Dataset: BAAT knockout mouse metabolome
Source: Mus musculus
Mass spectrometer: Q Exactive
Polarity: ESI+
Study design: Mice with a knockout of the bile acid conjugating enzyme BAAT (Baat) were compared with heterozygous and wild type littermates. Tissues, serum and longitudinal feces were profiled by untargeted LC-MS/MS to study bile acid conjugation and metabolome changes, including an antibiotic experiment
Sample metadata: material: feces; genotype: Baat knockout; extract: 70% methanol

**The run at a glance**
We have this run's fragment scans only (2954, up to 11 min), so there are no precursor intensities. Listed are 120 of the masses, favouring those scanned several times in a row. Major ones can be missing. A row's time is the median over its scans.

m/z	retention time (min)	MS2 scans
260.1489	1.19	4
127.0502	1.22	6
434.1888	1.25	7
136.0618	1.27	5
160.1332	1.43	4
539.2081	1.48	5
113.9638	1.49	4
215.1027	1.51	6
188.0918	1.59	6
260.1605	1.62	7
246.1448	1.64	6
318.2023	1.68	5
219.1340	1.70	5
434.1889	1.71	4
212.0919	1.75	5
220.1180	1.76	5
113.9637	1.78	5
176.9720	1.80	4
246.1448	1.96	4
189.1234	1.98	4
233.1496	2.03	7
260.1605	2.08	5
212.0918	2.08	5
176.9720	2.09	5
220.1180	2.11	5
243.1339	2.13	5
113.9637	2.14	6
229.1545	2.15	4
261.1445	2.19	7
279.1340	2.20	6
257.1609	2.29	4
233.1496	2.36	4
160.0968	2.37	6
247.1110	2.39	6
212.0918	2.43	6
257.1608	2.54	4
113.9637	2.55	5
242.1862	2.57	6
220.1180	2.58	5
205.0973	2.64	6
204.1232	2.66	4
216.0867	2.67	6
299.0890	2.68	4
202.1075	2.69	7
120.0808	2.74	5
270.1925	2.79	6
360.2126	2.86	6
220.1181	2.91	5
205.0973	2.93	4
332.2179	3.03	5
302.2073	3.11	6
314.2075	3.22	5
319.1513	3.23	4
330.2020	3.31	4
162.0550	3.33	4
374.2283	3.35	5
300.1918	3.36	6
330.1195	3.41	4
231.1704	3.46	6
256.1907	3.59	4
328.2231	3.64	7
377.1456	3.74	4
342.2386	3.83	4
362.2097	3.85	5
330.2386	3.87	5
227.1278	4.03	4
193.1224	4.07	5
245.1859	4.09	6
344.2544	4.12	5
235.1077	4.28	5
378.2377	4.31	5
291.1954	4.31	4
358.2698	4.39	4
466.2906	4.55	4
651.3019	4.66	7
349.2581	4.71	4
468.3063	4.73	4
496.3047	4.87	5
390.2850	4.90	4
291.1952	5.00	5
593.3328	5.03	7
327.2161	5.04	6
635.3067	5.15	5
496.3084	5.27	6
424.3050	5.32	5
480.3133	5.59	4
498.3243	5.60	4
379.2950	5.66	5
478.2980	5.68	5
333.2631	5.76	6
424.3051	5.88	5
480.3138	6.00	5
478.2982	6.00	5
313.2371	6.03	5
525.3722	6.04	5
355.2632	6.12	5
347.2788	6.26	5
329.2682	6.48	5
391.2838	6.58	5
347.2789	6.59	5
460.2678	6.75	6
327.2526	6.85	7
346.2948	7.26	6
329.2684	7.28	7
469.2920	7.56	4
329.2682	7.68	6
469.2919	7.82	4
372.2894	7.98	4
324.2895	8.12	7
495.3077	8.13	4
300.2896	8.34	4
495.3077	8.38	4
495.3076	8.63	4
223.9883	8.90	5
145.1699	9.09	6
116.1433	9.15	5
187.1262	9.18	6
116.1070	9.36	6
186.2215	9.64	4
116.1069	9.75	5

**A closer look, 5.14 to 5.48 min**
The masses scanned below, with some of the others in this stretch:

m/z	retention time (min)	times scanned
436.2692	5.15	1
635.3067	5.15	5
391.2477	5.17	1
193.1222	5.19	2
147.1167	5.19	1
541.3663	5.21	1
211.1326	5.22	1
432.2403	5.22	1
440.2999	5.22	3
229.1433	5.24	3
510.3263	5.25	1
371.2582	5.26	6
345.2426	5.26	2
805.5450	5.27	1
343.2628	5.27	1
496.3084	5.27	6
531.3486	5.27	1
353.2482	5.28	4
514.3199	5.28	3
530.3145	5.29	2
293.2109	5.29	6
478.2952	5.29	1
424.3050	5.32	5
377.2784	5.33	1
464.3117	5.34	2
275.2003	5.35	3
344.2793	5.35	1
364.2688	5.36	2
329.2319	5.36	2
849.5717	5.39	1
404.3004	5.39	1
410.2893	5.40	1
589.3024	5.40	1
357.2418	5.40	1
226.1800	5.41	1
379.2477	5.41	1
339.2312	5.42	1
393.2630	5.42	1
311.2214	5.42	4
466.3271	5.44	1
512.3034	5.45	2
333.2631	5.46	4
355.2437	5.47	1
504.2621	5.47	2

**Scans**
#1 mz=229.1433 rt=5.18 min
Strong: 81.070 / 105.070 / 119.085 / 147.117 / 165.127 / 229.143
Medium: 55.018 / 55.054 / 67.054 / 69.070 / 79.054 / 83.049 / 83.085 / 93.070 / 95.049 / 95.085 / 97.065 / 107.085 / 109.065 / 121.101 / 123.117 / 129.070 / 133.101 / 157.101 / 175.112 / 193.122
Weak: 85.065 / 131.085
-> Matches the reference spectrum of FA 12:2;O2: C12H20O4, ion [M+H]+. Compound class: fatty acid.
Peaks: 55.018 C3H3O+ (C9H18O3 lost) | 55.054 C4H7+ (C8H14O4 lost) | 67.054 C5H7+ (C7H14O4 lost) | 69.070 C5H9+ (C7H12O4 lost) | 79.054 C6H7+ (C6H14O4 lost) | 81.070 C6H9+ (C6H12O4 lost) | 83.049 C5H7O+ (C7H14O3 lost) | 83.085 C6H11+ (C6H10O4 lost) | 85.065 C5H9O+ (C7H12O3 lost) | 93.070 C7H9+ (C5H12O4 lost) | 95.049 C6H7O+ (C6H14O3 lost) | 95.085 C7H11+ (C5H10O4 lost) | 97.065 C6H9O+ (C6H12O3 lost) | 105.070 C8H9+ | 107.085 C8H11+ (C4H10O4 lost) | 109.065 C7H9O+ (C5H12O3 lost) | 119.085 C9H11+ | 123.117 C9H15+ (C3H6O4 lost) | 129.070 C10H9+ | 133.101 C10H13+ | 147.117 C11H15+ | 157.101 C12H13+ | 165.127 C11H17O+ (CH2O2 + H2O lost) | 175.112 C12H15O+ (3 H2O lost) | 193.122 C12H17O2+ (2 H2O lost) | 229.143 precursor

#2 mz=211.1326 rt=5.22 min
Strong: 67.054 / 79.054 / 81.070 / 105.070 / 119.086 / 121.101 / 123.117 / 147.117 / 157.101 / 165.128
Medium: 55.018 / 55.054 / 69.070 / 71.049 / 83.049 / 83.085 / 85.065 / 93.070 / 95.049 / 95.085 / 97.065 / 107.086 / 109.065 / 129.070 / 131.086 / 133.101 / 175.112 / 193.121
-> Comes out with scan 1, and together they fit one molecule, C12H20O4, as [M+H]+ there and [M+H-H2O]+ here. The ion is then C12H19O3+.
Peaks: 55.018 C3H3O+ (C9H16O2 lost) | 55.054 C4H7+ (C8H12O3 lost) | 67.054 C5H7+ (C7H12O3 lost) | 69.070 C5H9+ (C7H10O3 lost) | 71.049 C4H7O+ (C8H12O2 lost) | 79.054 C6H7+ (C6H12O3 lost) | 81.070 C6H9+ (C6H10O3 lost) | 83.049 C5H7O+ (C7H12O2 lost) | 83.085 C6H11+ (C6H8O3 lost) | 85.065 C5H9O+ (C7H10O2 lost) | 93.070 C7H9+ (C5H10O3 lost) | 95.049 C6H7O+ (C6H12O2 lost) | 95.085 C7H11+ (C5H8O3 lost) | 97.065 C6H9O+ (C6H10O2 lost) | 105.070 C8H9+ (C4H10O3 lost) | 107.086 C8H11+ (C4H8O3 lost) | 109.065 C7H9O+ (C5H10O2 lost) | 119.086 C9H11+ (C3H8O3 lost) | 123.117 C9H15+ (C3H4O3 lost) | 129.070 C10H9+ | 131.086 C10H11+ | 133.101 C10H13+ (C2H6O3 lost) | 147.117 C11H15+ (CH2O2 + H2O lost) | 157.101 C12H13+ (3 H2O lost) | 165.128 C11H17O+ (CH2O2 lost) | 175.112 C12H15O+ (2 H2O lost) | 193.121 C12H17O2+ (H2O lost)

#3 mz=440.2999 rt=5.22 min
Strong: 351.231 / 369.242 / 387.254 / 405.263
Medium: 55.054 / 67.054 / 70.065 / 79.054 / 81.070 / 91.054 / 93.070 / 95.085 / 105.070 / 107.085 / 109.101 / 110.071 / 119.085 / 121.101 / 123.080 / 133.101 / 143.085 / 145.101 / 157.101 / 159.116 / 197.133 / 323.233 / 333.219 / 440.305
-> Likely formula C24H38O6 ([M+NH4]+, ion C24H42NO6+). (p = 0.90). Likely class: Steroids and steroid derivatives.
Peaks: 55.054 C4H7+ | 67.054 C5H7+ | 79.054 C6H7+ | 81.070 C6H9+ | 91.054 C7H7+ | 93.070 C7H9+ | 95.085 C7H11+ | 105.070 C8H9+ | 107.085 C8H11+ | 109.101 C8H13+ | 119.085 C9H11+ | 123.080 C8H11O+ | 133.101 C10H13+ | 143.085 C11H11+ | 145.101 C11H13+ | 157.101 C12H13+ | 159.116 C12H15+ | 197.133 C15H17+ | 351.231 C24H31O2+ | 369.242 C24H33O3+ | 387.254 C24H35O4+ (2 H2O + NH3 lost) | 405.263 C24H37O5+ (H2O + NH3 lost) | 440.305 precursor
Possible structures for C24H38O6 [M+NH4]+ (probability): CC(CCC(=O)O)C1CCC2C3C(O)C(=O)C4CC(O)CCC4(C)C3CC(O)C12C (9%) | Monoketocholic acid, CC(CCC(=O)O)C1CCC2C3C(O)CC4CC(O)CC(=O)C4(C)C3CC(O)C12C (7%) | CC(CCC(=O)O)C1CCC2C3C(O)CC4CC(=O)C(O)CC4(C)C3CC(O)C12C (7%) | something else (77%)

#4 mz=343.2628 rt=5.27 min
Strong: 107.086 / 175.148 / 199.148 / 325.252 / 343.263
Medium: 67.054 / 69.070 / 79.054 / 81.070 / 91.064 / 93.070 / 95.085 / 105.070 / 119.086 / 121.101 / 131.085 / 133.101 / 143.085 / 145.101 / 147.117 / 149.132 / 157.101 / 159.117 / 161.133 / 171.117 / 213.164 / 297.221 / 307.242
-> Ion formula C23H35O2+; adduct and structure open. (p = 1.00).
Peaks: 67.054 C5H7+ | 69.070 C5H9+ | 79.054 C6H7+ | 81.070 C6H9+ | 93.070 C7H9+ | 95.085 C7H11+ | 105.070 C8H9+ | 107.086 C8H11+ | 119.086 C9H11+ | 131.085 C10H11+ | 133.101 C10H13+ | 143.085 C11H11+ | 145.101 C11H13+ (C12H22O2 lost) | 147.117 C11H15+ (C12H20O2 lost) | 149.132 C11H17+ (C12H18O2 lost) | 157.101 C12H13+ (C11H22O2 lost) | 159.117 C12H15+ (C11H20O2 lost) | 161.133 C12H17+ (C11H18O2 lost) | 171.117 C13H15+ (C10H20O2 lost) | 175.148 C13H19+ (C10H16O2 lost) | 199.148 C15H19+ (C8H16O2 lost) | 213.164 C16H21+ (C7H14O2 lost) | 297.221 C21H29O+ (C2H6O lost) | 307.242 C23H31+ (2 H2O lost) | 325.252 C23H33O+ (H2O lost) | 343.263 precursor
Possible structures for C23H34O2 [M+H]+ (probability): CC12CCC(O)CC1CCC1C2CCC23CC4CC4C(=O)C2CCC13 (23%) | CC12CCC(O)CC1=CCC1C2CCC2(C)C1CC1CCCC(=O)C12 (7%) | C#CC1(O)CCC2(C)C(CCC3C2CCC2(C)C(C(C)=O)CCC32)C1 (4%) | something else (66%)

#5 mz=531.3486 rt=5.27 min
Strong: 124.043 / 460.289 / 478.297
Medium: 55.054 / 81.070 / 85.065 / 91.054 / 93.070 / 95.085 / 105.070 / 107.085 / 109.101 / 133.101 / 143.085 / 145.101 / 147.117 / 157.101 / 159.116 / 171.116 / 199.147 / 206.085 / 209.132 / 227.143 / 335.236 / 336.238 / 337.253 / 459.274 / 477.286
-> Likely formula C27H47NO6S ([M+NH4]+, ion C27H51N2O6S+). (p = 0.95). Likely class: Steroids and steroid derivatives.
Peaks: 55.054 C4H7+ | 81.070 C6H9+ | 85.065 C5H9O+ | 91.054 C7H7+ | 93.070 C7H9+ | 95.085 C7H11+ | 105.070 C8H9+ | 107.085 C8H11+ | 109.101 C8H13+ | 124.043 C3H10NO2S+ | 133.101 C10H13+ | 143.085 C11H11+ | 145.101 C11H13+ | 147.117 C11H15+ | 157.101 C12H13+ | 159.116 C12H15+ | 171.116 C13H15+ | 199.147 C15H19+ | 206.085 C8H16NO3S+ | 227.143 C16H19O+ | 336.238 C16H34NO6+ (C11H17NS lost) | 460.289 C27H42NO3S+ | 478.297 C27H44NO4S+ (2 H2O + NH3 lost)
Possible structures for C27H47NO6S [M+NH4]+ (probability): CC(CCC(=O)NCCS(C)(=O)=O)C1CCC2C3C(O)CC4CC(O)CCC4(C)C3CC(O)C12C (45%) | something else (55%)

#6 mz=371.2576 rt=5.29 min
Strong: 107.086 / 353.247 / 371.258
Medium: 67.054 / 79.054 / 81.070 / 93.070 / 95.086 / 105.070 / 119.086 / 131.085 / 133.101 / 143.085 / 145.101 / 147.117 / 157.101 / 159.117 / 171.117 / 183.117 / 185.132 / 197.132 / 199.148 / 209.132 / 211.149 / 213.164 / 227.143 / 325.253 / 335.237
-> Ion formula C24H35O3+; adduct and structure open. (p = 1.00). Likely class: Steroids and steroid derivatives. Possibly formed in the source.
Peaks: 67.054 C5H7+ | 79.054 C6H7+ | 81.070 C6H9+ | 93.070 C7H9+ | 95.086 C7H11+ | 105.070 C8H9+ | 107.086 C8H11+ | 119.086 C9H11+ | 131.085 C10H11+ | 133.101 C10H13+ | 143.085 C11H11+ | 145.101 C11H13+ | 147.117 C11H15+ | 157.101 C12H13+ | 159.117 C12H15+ | 171.117 C13H15+ | 183.117 C14H15+ (C10H20O3 lost) | 185.132 C14H17+ (C10H18O3 lost) | 197.132 C15H17+ (C9H18O3 lost) | 199.148 C15H19+ (C9H16O3 lost) | 209.132 C16H17+ (C8H18O3 lost) | 211.149 C16H19+ (C8H16O3 lost) | 213.164 C16H21+ (C8H14O3 lost) | 227.143 C16H19O+ (C8H16O2 lost) | 325.253 C23H33O+ (CH2O2 lost) | 335.237 C24H31O+ (2 H2O lost) | 353.247 C24H33O2+ (H2O lost) | 371.258 precursor

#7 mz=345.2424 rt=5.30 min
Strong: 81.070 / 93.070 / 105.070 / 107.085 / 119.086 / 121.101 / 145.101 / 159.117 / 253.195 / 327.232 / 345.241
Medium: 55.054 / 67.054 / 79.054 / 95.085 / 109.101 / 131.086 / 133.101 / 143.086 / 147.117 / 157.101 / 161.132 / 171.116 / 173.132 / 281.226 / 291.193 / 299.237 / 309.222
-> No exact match. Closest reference: Deoxycholic acid, CC(CCC(=O)O)C1CCC2C3CCC4CC(O)CCC4(C)C3CC(O)C12C ([M+H-H2O]+ 375.2894), shifted by -30.0470 (-C2H6). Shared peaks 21, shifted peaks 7. Ion formula C22H33O3+. The formula is firmer than the structure.
Peaks: 55.054 C4H7+ | 67.054 C5H7+ | 79.054 C6H7+ | 81.070 C6H9+ | 93.070 C7H9+ | 95.085 C7H11+ | 105.070 C8H9+ | 107.085 C8H11+ | 109.101 C8H13+ | 119.086 C9H11+ | 131.086 C10H11+ | 133.101 C10H13+ | 143.086 C11H11+ | 145.101 C11H13+ | 147.117 C11H15+ (C11H18O3 lost) | 157.101 C12H13+ (C10H20O3 lost) | 159.117 C12H15+ (C10H18O3 lost) | 161.132 C12H17+ (C10H16O3 lost) | 171.116 C13H15+ (C9H18O3 lost) | 173.132 C13H17+ (C9H16O3 lost) | 281.226 C21H29+ (CH2O2 + H2O lost) | 309.222 C22H29O+ (2 H2O lost) | 327.232 C22H31O2+ (H2O lost) | 345.241 precursor

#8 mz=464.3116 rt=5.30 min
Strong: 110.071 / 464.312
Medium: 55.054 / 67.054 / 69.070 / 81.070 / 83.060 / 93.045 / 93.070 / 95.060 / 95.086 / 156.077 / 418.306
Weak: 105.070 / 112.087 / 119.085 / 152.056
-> Ion formula C25H42N3O5+; adduct and structure open. (p = 0.98). Likely class: Carboxylic acids and derivatives.
Peaks: 55.054 C4H7+ | 67.054 C5H7+ | 69.070 C5H9+ | 81.070 C6H9+ | 83.060 C4H7N2+ | 93.045 C5H5N2+ | 93.070 C7H9+ | 95.060 C5H7N2+ | 95.086 C7H11+ | 105.070 C8H9+ | 110.071 C5H8N3+ | 112.087 C5H10N3+ | 119.085 C9H11+ | 156.077 C6H10N3O2+ | 418.306 C24H40N3O3+ (CH2O2 lost) | 464.312 precursor

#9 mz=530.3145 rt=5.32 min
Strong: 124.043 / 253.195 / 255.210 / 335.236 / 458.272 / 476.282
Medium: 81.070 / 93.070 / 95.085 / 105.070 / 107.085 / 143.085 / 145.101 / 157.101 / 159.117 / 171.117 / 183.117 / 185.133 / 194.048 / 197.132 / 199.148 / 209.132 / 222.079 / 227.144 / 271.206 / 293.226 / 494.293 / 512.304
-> Likely formula C27H47NO7S ([M+H]+, ion C27H48NO7S+). (p = 0.96). Likely class: Steroids and steroid derivatives.
Peaks: 81.070 C6H9+ | 93.070 C7H9+ | 95.085 C7H11+ | 105.070 C8H9+ | 107.085 C8H11+ | 124.043 C3H10NO2S+ | 143.085 C11H11+ | 145.101 C11H13+ | 157.101 C12H13+ | 159.117 C12H15+ | 171.117 C13H15+ | 183.117 C14H15+ | 185.133 C14H17+ | 194.048 C6H12NO4S+ | 197.132 C15H17+ | 199.148 C15H19+ | 209.132 C16H17+ | 222.079 C8H16NO4S+ | 227.144 C16H19O+ | 253.195 C19H25+ | 255.210 C19H27+ | 271.206 C19H27O+ | 335.236 C24H31O+ | 458.272 C27H40NO3S+ | 476.282 C27H42NO4S+ (3 H2O lost) | 494.293 C27H44NO5S+ (2 H2O lost) | 512.304 C27H46NO6S+ (H2O lost)

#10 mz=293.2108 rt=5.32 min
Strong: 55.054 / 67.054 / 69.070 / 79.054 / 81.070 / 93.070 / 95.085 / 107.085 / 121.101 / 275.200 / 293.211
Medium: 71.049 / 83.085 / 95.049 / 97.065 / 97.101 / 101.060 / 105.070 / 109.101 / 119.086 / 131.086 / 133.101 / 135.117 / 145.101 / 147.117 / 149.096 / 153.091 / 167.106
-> Ion formula C18H29O3+; adduct and structure open. (p = 1.00). Likely class: Fatty Acyls.
Peaks: 55.054 C4H7+ | 67.054 C5H7+ | 69.070 C5H9+ | 71.049 C4H7O+ | 79.054 C6H7+ | 81.070 C6H9+ | 83.085 C6H11+ | 93.070 C7H9+ | 95.049 C6H7O+ (C12H22O2 lost) | 95.085 C7H11+ (C11H18O3 lost) | 97.065 C6H9O+ (C12H20O2 lost) | 97.101 C7H13+ (C11H16O3 lost) | 101.060 C5H9O2+ (C13H20O lost) | 105.070 C8H9+ (C10H20O3 lost) | 107.085 C8H11+ (C10H18O3 lost) | 109.101 C8H13+ (C10H16O3 lost) | 119.086 C9H11+ (C9H18O3 lost) | 131.086 C10H11+ (C8H18O3 lost) | 133.101 C10H13+ (C8H16O3 lost) | 135.117 C10H15+ (C8H14O3 lost) | 145.101 C11H13+ (C7H16O3 lost) | 147.117 C11H15+ (C7H14O3 lost) | 149.096 C10H13O+ (C8H16O2 lost) | 153.091 C9H13O2+ (C9H16O lost) | 167.106 C10H15O2+ (C8H14O lost) | 275.200 C18H27O2+ (H2O lost) | 293.211 precursor

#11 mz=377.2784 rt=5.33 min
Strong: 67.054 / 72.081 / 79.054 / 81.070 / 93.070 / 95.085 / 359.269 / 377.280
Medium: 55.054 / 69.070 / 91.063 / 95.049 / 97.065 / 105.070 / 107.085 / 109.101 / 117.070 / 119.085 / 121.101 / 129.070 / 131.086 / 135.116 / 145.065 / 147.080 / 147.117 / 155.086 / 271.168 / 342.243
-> Likely formula C22H36N2O3 ([M+H]+, ion C22H37N2O3+). (p = 0.88).
Peaks: 55.054 C4H7+ | 67.054 C5H7+ | 69.070 C5H9+ | 72.081 C4H10N+ | 79.054 C6H7+ | 81.070 C6H9+ | 93.070 C7H9+ | 95.049 C6H7O+ | 95.085 C7H11+ | 97.065 C6H9O+ | 105.070 C8H9+ | 107.085 C8H11+ | 109.101 C8H13+ | 117.070 C9H9+ | 119.085 C9H11+ | 129.070 C10H9+ | 131.086 C10H11+ | 135.116 C10H15+ | 145.065 C10H9O+ | 147.080 C10H11O+ | 147.117 C11H15+ | 155.086 C12H11+ | 342.243 C22H32NO2+ (H2O + NH3 lost) | 359.269 C22H35N2O2+ (H2O lost) | 377.280 precursor

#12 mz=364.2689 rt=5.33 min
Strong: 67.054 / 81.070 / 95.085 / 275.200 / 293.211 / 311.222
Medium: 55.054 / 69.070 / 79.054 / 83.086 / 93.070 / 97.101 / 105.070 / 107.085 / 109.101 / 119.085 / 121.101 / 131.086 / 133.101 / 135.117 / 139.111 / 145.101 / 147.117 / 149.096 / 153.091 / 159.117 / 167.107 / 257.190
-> Likely formula C18H34O6 ([M+NH4]+, ion C18H38NO6+). (p = 1.00). Likely class: Fatty Acyls.
Peaks: 55.054 C4H7+ | 67.054 C5H7+ | 69.070 C5H9+ | 79.054 C6H7+ | 81.070 C6H9+ | 83.086 C6H11+ | 93.070 C7H9+ | 95.085 C7H11+ | 97.101 C7H13+ | 105.070 C8H9+ | 107.085 C8H11+ | 109.101 C8H13+ | 119.085 C9H11+ | 131.086 C10H11+ | 133.101 C10H13+ | 135.117 C10H15+ | 139.111 C9H15O+ | 145.101 C11H13+ | 147.117 C11H15+ | 149.096 C10H13O+ | 153.091 C9H13O2+ | 159.117 C12H15+ | 167.107 C10H15O2+ | 275.200 C18H27O2+ | 293.211 C18H29O3+ | 311.222 C18H31O4+ (2 H2O + NH3 lost)
Possible structures for C18H34O6 [M+NH4]+ (probability): Phloionic acid, O=C(O)CCCCCCCC(O)C(O)CCCCCCCC(=O)O (46%) | something else (54%)

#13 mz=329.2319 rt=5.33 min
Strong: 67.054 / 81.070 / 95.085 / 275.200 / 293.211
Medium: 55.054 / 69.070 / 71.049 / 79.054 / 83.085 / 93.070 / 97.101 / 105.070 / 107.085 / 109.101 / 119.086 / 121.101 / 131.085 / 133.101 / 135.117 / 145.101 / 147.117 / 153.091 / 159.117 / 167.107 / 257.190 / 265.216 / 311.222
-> Elutes with scan 12, and the two masses fit one molecule, C18H34O6, as [M+NH4]+ there and [M+H-H2O]+ here. So this ion is probably C18H33O5+.
Peaks: 55.054 C4H7+ | 67.054 C5H7+ | 69.070 C5H9+ | 71.049 C4H7O+ | 79.054 C6H7+ | 81.070 C6H9+ | 83.085 C6H11+ | 93.070 C7H9+ | 95.085 C7H11+ | 97.101 C7H13+ | 105.070 C8H9+ | 107.085 C8H11+ | 109.101 C8H13+ | 119.086 C9H11+ | 131.085 C10H11+ | 133.101 C10H13+ | 135.117 C10H15+ (C8H18O5 lost) | 145.101 C11H13+ | 147.117 C11H15+ | 153.091 C9H13O2+ (C9H20O3 lost) | 159.117 C12H15+ | 167.107 C10H15O2+ (C8H18O3 lost) | 257.190 C18H25O+ | 265.216 C17H29O2+ (CH2O2 + H2O lost) | 275.200 C18H27O2+ (3 H2O lost) | 293.211 C18H29O3+ (2 H2O lost) | 311.222 C18H31O4+ (H2O lost)

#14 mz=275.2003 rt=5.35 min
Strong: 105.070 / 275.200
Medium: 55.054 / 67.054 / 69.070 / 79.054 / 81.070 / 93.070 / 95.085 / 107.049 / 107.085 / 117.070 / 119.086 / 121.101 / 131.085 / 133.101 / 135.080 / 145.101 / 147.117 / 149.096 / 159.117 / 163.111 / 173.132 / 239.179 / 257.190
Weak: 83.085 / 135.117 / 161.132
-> Ion formula C18H27O2+; adduct and structure open. (p = 1.00). Likely class: Fatty Acyls. Possibly formed in the source.
Peaks: 55.054 C4H7+ | 67.054 C5H7+ | 69.070 C5H9+ | 79.054 C6H7+ (C12H20O2 lost) | 81.070 C6H9+ (C12H18O2 lost) | 83.085 C6H11+ (C12H16O2 lost) | 93.070 C7H9+ (C11H18O2 lost) | 95.085 C7H11+ (C11H16O2 lost) | 105.070 C8H9+ (C10H18O2 lost) | 107.049 C7H7O+ (C11H20O lost) | 107.085 C8H11+ (C10H16O2 lost) | 117.070 C9H9+ (C9H18O2 lost) | 119.086 C9H11+ (C9H16O2 lost) | 131.085 C10H11+ (C8H16O2 lost) | 133.101 C10H13+ (C8H14O2 lost) | 135.080 C9H11O+ (C9H16O lost) | 135.117 C10H15+ (C8H12O2 lost) | 145.101 C11H13+ (C7H14O2 lost) | 147.117 C11H15+ (C7H12O2 lost) | 149.096 C10H13O+ (C8H14O lost) | 159.117 C12H15+ (C6H12O2 lost) | 161.132 C12H17+ (C6H10O2 lost) | 163.111 C11H15O+ (C7H12O lost) | 173.132 C13H17+ (C5H10O2 lost) | 239.179 C18H23+ (2 H2O lost) | 257.190 C18H25O+ (H2O lost) | 275.200 precursor

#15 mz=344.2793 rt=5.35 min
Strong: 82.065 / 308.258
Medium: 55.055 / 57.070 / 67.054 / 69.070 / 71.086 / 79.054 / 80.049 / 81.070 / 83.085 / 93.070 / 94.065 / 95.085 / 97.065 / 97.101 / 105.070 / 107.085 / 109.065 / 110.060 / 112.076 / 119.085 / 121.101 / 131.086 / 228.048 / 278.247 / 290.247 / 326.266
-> Ion formula C19H38NO4+; adduct and structure open. (p = 0.99).
Peaks: 55.055 C4H7+ | 57.070 C4H9+ | 67.054 C5H7+ | 69.070 C5H9+ | 71.086 C5H11+ | 79.054 C6H7+ | 80.049 C5H6N+ | 81.070 C6H9+ | 82.065 C5H8N+ | 83.085 C6H11+ | 93.070 C7H9+ | 94.065 C6H8N+ | 95.085 C7H11+ | 97.065 C6H9O+ | 97.101 C7H13+ | 105.070 C8H9+ | 107.085 C8H11+ | 109.065 C7H9O+ | 110.060 C6H8NO+ | 112.076 C6H10NO+ | 119.085 C9H11+ | 131.086 C10H11+ | 278.247 C18H32NO+ | 290.247 C19H32NO+ (3 H2O lost) | 308.258 C19H34NO2+ (2 H2O lost)

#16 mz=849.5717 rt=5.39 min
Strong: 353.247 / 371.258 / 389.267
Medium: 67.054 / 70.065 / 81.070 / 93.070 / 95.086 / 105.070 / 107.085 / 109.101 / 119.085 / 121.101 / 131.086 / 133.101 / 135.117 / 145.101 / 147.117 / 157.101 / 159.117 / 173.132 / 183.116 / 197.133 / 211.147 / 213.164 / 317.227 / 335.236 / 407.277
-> Ion formula C48H81O12+; adduct and structure open. (p = 1.00). Likely class: Steroids and steroid derivatives.
Peaks: 67.054 C5H7+ | 81.070 C6H9+ | 93.070 C7H9+ | 95.086 C7H11+ | 105.070 C8H9+ | 107.085 C8H11+ | 109.101 C8H13+ | 119.085 C9H11+ | 131.086 C10H11+ | 133.101 C10H13+ | 135.117 C10H15+ | 145.101 C11H13+ | 147.117 C11H15+ | 157.101 C12H13+ | 159.117 C12H15+ | 173.132 C13H17+ | 183.116 C14H15+ | 197.133 C15H17+ | 211.147 C16H19+ | 213.164 C16H21+ | 317.227 C24H29+ | 335.236 C24H31O+ | 353.247 C24H33O2+ | 371.258 C24H35O3+ | 389.267 C24H37O4+

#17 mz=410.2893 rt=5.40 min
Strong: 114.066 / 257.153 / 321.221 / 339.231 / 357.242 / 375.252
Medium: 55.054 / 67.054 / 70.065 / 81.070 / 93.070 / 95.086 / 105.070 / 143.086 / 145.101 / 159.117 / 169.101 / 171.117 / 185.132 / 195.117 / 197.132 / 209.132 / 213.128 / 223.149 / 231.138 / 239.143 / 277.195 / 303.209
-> Likely formula C23H36O5 ([M+NH4]+, ion C23H40NO5+). (p = 0.93). Likely class: Steroids and steroid derivatives.
Peaks: 55.054 C4H7+ | 67.054 C5H7+ | 81.070 C6H9+ | 93.070 C7H9+ | 95.086 C7H11+ | 105.070 C8H9+ | 143.086 C11H11+ | 145.101 C11H13+ | 159.117 C12H15+ | 169.101 C13H13+ | 171.117 C13H15+ | 185.132 C14H17+ | 195.117 C15H15+ | 197.132 C15H17+ | 209.132 C16H17+ | 213.128 C15H17O+ | 223.149 C17H19+ | 277.195 C21H25+ | 321.221 C23H29O+ | 339.231 C23H31O2+ | 357.242 C23H33O3+ (2 H2O + NH3 lost) | 375.252 C23H35O4+ (H2O + NH3 lost)
Possible structures for C23H36O5 [M+NH4]+ (probability): CC(CC(=O)O)C1CCC2C3C(=O)CC4CC(O)CCC4(C)C3CC(O)C12C (48%) | CC12CCC(O)CC1CC(=O)C1C2CC(O)C2(C)C(CCCC(=O)O)CCC12 (5%) | CC(CCC(=O)O)C1CCC2C3C(O)CC4CC(O)CCC4(C)C3CC3OC312 (4%) | something else (43%)

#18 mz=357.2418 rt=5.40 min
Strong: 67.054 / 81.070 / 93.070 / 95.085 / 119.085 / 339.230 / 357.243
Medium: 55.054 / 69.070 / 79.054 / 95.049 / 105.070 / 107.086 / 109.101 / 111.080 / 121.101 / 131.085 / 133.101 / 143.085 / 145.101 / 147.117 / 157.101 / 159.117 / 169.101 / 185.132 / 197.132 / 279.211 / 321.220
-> Appears at about the same time as scan 17, and together they fit one molecule, C23H36O5, as [M+NH4]+ there and [M+H-2H2O]+ here. The ion is then C23H33O3+.
Peaks: 55.054 C4H7+ | 67.054 C5H7+ | 69.070 C5H9+ | 79.054 C6H7+ | 81.070 C6H9+ | 93.070 C7H9+ | 95.049 C6H7O+ | 95.085 C7H11+ | 105.070 C8H9+ | 107.086 C8H11+ | 109.101 C8H13+ | 111.080 C7H11O+ | 119.085 C9H11+ | 131.085 C10H11+ | 133.101 C10H13+ | 143.085 C11H11+ | 145.101 C11H13+ | 147.117 C11H15+ | 157.101 C12H13+ | 159.117 C12H15+ (C11H18O3 lost) | 169.101 C13H13+ (C10H20O3 lost) | 185.132 C14H17+ (C9H16O3 lost) | 197.132 C15H17+ (C8H16O3 lost) | 279.211 C21H27+ (C2H6O3 lost) | 321.220 C23H29O+ (2 H2O lost) | 339.230 C23H31O2+ (H2O lost) | 357.243 precursor

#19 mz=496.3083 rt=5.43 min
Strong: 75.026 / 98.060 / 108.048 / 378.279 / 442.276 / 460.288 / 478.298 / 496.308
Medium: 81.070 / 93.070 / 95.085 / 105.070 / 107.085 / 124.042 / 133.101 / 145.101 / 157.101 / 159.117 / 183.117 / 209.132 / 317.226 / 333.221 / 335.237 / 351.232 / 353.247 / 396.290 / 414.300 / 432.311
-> Best ion formula, uncertain: C27H46NO5S+. (p = 0.75). Likely class: Steroids and steroid derivatives.
Peaks: 75.026 C3H7S+ | 81.070 C6H9+ | 93.070 C7H9+ | 95.085 C7H11+ | 98.060 C5H8NO+ | 105.070 C8H9+ | 107.085 C8H11+ | 108.048 C3H10NOS+ | 124.042 C3H10NO2S+ | 133.101 C10H13+ | 145.101 C11H13+ | 157.101 C12H13+ | 159.117 C12H15+ | 183.117 C14H15+ | 209.132 C16H17+ | 317.226 C24H29+ | 333.221 C24H29O+ | 335.237 C24H31O+ | 351.232 C24H31O2+ | 353.247 C24H33O2+ | 378.279 C26H36NO+ | 396.290 C26H38NO2+ | 414.300 C26H40NO3+ | 432.311 C26H42NO4+ (CH4OS lost) | 442.276 C27H40NO2S+ (3 H2O lost) | 460.288 C27H42NO3S+ (2 H2O lost) | 478.298 C27H44NO4S+ (H2O lost) | 496.308 precursor

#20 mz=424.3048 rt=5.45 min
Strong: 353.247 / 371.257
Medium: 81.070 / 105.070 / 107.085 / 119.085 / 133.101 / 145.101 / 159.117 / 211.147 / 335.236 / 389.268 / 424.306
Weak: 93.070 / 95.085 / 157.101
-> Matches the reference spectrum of 3-Dehydrocholic acid. Formula C24H38O5, ion [M+NH4]+, structure CC(CCC(=O)O)C1CCC2C3C(O)CC4CC(=O)CCC4(C)C3CC(O)C12C. (Lipids and lipid-like molecules / Steroids and steroid derivatives).
Peaks: 81.070 C6H9+ | 93.070 C7H9+ | 95.085 C7H11+ | 105.070 C8H9+ | 107.085 C8H11+ | 119.085 C9H11+ | 133.101 C10H13+ | 145.101 C11H13+ | 157.101 C12H13+ | 159.117 C12H15+ | 211.147 C16H19+ | 335.236 C24H31O+ | 353.247 C24H33O2+ | 371.257 C24H35O3+ (2 H2O + NH3 lost) | 424.306 precursor

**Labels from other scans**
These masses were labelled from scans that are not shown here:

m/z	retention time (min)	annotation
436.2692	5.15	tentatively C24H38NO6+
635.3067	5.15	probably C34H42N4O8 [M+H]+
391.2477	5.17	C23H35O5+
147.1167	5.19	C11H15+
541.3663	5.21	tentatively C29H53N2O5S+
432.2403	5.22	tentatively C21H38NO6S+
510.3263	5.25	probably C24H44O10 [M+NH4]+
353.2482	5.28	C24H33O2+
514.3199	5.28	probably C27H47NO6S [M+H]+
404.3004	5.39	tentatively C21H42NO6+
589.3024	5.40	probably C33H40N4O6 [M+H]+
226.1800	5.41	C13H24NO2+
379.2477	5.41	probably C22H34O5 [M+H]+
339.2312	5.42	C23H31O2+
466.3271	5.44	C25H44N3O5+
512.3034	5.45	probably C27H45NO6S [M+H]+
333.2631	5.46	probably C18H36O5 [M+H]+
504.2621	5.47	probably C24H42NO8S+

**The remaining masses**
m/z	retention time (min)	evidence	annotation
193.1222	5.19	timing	probably [M+H-2H2O]+ of the molecule that gives 229.1433 (putatively FA 12:2;O2)
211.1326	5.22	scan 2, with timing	probably [M+H-H2O]+ of the molecule that gives 229.1433 (putatively FA 12:2;O2)
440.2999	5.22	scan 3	probably C24H38O6 [M+NH4]+
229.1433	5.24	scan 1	putatively FA 12:2;O2, C12H20O4 [M+H]+
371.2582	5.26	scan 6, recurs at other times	C24H35O3+ (perhaps background, or a peak's tail)
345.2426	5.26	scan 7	C22H33O3+
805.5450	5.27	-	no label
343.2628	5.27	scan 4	C23H35O2+
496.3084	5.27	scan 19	tentatively C27H46NO5S+
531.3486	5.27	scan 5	probably C27H47NO6S [M+NH4]+
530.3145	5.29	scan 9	probably C27H47NO7S [M+H]+
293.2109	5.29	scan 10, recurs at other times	C18H29O3+ (perhaps background, or a peak's tail)
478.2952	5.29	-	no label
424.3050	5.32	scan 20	putatively 3-Dehydrocholic acid, C24H38O5 [M+NH4]+
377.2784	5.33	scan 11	probably C22H36N2O3 [M+H]+
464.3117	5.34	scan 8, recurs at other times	C25H42N3O5+ (perhaps background, or a peak's tail)
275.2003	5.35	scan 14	C18H27O2+
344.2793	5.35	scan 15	C19H38NO4+
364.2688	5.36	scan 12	probably C18H34O6 [M+NH4]+
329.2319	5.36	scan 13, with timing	probably [M+H-H2O]+ of the molecule that gives 364.2688 (C18H34O6)
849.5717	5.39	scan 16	C48H81O12+
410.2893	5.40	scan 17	probably C23H36O5 [M+NH4]+
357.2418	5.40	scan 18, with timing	probably [M+H-2H2O]+ of the molecule that gives 410.2893 (C23H36O5)
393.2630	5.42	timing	probably [M+H]+ of the molecule that gives 410.2893 (C23H36O5)
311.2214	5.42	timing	probably [M+H-2H2O]+ of the molecule that gives 364.2688 (C18H34O6)
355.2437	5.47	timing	probably [M+Na]+ of the molecule that gives 333.2631 (C18H36O5)

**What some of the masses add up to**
- At 5.24 min, 3 masses probably come from one molecule, putatively FA 12:2;O2 (C12H20O4): 229.1433 [M+H]+, 211.1326 [M+H-H2O]+ and 193.1222 [M+H-2H2O]+.
- At 5.36 min, 3 masses probably come from one molecule, C18H34O6: 364.2688 [M+NH4]+, 329.2319 [M+H-H2O]+ and 311.2214 [M+H-2H2O]+.
- At 5.40 min, 3 masses probably come from one molecule, C23H36O5: 410.2893 [M+NH4]+, 393.2630 [M+H]+ and 357.2418 [M+H-2H2O]+.
- At 5.46 min, 2 masses probably come from one molecule, C18H36O5: 333.2631 [M+H]+ and 355.2437 [M+Na]+.